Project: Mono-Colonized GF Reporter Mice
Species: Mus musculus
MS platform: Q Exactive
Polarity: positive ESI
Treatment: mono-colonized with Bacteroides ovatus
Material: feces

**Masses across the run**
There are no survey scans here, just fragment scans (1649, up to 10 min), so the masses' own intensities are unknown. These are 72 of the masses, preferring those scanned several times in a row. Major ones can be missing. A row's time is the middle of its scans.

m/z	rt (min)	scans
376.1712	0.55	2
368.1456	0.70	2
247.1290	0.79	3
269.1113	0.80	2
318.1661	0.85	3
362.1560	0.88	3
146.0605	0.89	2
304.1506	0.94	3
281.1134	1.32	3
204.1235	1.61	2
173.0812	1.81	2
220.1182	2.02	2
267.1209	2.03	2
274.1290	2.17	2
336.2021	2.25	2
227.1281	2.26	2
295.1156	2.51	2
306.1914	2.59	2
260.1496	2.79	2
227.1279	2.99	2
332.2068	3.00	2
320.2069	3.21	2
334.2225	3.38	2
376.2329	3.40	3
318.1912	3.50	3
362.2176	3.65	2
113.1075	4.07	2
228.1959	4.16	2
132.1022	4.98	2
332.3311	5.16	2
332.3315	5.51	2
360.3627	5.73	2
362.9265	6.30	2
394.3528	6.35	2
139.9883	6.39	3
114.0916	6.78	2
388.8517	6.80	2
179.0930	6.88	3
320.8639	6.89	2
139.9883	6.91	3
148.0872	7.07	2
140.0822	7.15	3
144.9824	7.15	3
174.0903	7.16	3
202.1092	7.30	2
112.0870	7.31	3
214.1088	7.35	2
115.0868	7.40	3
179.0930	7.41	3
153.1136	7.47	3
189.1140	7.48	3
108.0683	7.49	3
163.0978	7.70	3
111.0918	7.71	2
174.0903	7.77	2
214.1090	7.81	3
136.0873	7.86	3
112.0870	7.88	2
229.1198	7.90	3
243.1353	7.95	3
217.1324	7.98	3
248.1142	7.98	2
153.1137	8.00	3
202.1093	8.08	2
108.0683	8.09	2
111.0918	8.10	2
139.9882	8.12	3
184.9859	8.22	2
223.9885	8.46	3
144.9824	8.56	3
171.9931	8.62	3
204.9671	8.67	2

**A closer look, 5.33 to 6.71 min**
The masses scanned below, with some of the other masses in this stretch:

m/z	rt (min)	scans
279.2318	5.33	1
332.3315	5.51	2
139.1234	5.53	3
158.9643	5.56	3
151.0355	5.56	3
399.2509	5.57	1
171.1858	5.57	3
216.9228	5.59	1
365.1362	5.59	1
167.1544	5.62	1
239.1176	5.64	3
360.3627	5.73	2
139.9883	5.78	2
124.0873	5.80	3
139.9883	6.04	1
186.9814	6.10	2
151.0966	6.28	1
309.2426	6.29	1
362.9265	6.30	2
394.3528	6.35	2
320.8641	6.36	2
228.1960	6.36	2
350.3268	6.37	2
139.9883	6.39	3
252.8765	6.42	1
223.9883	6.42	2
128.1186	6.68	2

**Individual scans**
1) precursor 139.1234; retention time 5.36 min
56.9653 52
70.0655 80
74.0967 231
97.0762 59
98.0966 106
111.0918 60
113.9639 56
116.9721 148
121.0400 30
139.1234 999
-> Ion formula probably C8H15N2+. The call may need more than this one scan.
Peak formulas, by exact mass:
  139.1234 C8H15N2+ precursor
  111.0918 C6H11N2+ loss of C2H4
  98.0966 C6H12N+ loss of C2H3N
  97.0762 C5H9N2+ loss of C3H6
  74.0967 C4H12N+ loss of C4H3N
  70.0655 C4H8N+ loss of C4H7N

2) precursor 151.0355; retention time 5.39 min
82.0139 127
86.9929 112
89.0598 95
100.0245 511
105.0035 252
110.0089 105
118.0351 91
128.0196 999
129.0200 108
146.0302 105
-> Reads as magnesium adduct ion (MgC5H7N2O2+).

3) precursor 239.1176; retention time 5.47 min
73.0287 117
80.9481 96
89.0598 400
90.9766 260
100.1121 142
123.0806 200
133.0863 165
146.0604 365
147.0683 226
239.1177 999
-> Ion formula probably C15H15N2O+. The call may need more than this one scan.

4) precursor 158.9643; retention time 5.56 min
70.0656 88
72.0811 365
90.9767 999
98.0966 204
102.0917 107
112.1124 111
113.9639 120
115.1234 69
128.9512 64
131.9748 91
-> No confident formula. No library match.

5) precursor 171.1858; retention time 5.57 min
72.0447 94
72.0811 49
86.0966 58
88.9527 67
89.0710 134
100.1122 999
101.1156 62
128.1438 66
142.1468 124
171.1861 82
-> C10H23N2+; most likely C10H22N2 as [M+H]+. No structure assigned.
Peak formulas, by exact mass:
  171.1861 C10H23N2+ precursor
  128.1438 C8H18N+ loss of C2H5N
  100.1122 C6H14N+ loss of C4H9N
  86.0966 C5H12N+ loss of C5H11N
  72.0811 C4H10N+ loss of C6H13N

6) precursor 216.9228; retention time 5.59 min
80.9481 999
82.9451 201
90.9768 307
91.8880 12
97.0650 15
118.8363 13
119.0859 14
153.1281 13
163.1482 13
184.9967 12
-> Reads as salt cluster ion (C2O2ClF3Na3+).

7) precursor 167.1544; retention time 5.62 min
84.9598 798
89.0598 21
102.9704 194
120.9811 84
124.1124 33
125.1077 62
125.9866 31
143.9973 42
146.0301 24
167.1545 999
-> Ion formula probably C10H19N2+. The call may need more than this one scan.

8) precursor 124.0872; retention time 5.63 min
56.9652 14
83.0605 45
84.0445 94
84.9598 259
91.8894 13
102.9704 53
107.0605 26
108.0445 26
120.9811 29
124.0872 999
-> Ion formula probably C6H10N3+. The call may need more than this one scan.

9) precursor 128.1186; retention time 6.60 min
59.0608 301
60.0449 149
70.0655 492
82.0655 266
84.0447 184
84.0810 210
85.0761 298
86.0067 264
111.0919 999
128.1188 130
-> C6H14N3+; most likely C6H13N3 as [M+H]+. No structure assigned.
Peak formulas, by exact mass:
  128.1188 C6H14N3+ precursor
  111.0919 C6H11N2+ loss of NH3
  85.0761 C4H9N2+ loss of C2H5N
  84.0810 C5H10N+ loss of CH4N2
  82.0655 C5H8N+ loss of CH6N2
  70.0655 C4H8N+ loss of C2H6N2
  59.0608 C2H7N2+ loss of C4H7N

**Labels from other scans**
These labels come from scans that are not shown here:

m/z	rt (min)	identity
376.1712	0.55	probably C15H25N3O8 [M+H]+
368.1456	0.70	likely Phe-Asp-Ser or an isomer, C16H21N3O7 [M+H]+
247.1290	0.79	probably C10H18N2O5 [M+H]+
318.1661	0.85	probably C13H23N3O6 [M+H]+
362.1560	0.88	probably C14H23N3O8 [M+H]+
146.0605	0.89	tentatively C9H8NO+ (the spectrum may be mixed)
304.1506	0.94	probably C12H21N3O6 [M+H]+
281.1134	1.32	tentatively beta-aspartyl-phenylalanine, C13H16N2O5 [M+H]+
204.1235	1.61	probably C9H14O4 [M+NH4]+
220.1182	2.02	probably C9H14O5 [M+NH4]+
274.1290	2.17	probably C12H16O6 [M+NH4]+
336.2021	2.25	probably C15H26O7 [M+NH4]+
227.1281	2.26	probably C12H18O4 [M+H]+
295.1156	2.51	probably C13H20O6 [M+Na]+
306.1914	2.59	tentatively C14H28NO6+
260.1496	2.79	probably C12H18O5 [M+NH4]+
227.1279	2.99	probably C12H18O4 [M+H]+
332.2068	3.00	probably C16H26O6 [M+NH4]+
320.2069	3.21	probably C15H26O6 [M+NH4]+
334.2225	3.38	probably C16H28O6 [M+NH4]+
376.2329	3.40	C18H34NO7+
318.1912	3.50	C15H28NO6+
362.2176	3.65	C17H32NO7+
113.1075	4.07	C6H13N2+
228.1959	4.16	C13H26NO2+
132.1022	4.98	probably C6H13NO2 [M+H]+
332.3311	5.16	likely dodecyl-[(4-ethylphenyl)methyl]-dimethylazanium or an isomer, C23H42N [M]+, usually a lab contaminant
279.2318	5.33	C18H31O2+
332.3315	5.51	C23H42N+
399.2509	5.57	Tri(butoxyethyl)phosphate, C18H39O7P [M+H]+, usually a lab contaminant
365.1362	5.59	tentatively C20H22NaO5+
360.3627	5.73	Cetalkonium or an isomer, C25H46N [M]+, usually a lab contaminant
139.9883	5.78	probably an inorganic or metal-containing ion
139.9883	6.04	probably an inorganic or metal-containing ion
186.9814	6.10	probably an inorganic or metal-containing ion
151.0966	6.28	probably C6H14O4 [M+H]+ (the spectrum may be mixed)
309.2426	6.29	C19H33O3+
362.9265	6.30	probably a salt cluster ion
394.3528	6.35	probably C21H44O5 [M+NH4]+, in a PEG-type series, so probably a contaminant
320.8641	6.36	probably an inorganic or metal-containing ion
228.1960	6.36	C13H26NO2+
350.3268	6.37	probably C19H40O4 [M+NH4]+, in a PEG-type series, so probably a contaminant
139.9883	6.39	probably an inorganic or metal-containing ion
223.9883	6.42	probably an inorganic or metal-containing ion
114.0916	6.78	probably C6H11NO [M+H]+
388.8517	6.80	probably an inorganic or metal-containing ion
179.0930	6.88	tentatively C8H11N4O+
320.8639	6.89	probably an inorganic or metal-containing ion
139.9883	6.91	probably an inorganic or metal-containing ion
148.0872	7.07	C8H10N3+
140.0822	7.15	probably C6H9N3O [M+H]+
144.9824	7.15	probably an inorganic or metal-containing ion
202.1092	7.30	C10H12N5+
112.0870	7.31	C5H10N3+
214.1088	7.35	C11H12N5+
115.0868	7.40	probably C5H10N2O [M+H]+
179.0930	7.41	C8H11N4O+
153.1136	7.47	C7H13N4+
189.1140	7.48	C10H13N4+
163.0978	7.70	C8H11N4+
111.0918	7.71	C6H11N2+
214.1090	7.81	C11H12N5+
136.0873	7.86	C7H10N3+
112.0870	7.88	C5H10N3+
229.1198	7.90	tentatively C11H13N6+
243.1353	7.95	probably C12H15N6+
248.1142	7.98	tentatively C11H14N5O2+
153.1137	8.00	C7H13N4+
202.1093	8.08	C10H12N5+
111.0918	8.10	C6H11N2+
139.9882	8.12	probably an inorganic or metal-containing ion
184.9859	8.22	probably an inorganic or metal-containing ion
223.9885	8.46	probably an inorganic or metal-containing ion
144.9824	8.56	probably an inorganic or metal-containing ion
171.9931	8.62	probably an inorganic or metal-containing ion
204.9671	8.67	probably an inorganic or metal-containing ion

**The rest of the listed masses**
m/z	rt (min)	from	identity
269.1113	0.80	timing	probably [M+Na]+ of the molecule that gives 247.1290 (C10H18N2O5)
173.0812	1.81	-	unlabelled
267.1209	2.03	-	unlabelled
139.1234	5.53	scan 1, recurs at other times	tentatively C8H15N2+ (perhaps background, or a peak's tail)
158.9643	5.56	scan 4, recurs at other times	unlabelled (perhaps background, or a peak's tail)
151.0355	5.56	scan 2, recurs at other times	probably a magnesium adduct ion (perhaps background, or a peak's tail)
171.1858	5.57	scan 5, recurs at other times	probably C10H22N2 [M+H]+ (perhaps background, or a peak's tail)
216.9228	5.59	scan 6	probably a salt cluster ion
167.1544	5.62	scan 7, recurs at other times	tentatively C10H19N2+ (perhaps background, or a peak's tail)
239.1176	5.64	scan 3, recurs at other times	tentatively C15H15N2O+ (perhaps background, or a peak's tail)
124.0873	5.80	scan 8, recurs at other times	tentatively C6H10N3+ (perhaps background, or a peak's tail)
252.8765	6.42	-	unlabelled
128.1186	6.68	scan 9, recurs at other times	probably C6H13N3 [M+H]+ (perhaps background, or a peak's tail)
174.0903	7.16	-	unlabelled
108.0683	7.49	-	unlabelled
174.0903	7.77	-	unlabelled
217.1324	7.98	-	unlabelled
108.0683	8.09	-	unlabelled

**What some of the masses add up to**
- At 0.79 min, 2 masses probably come from one molecule, C10H18N2O5: 247.1290 [M+H]+ and 269.1113 [M+Na]+.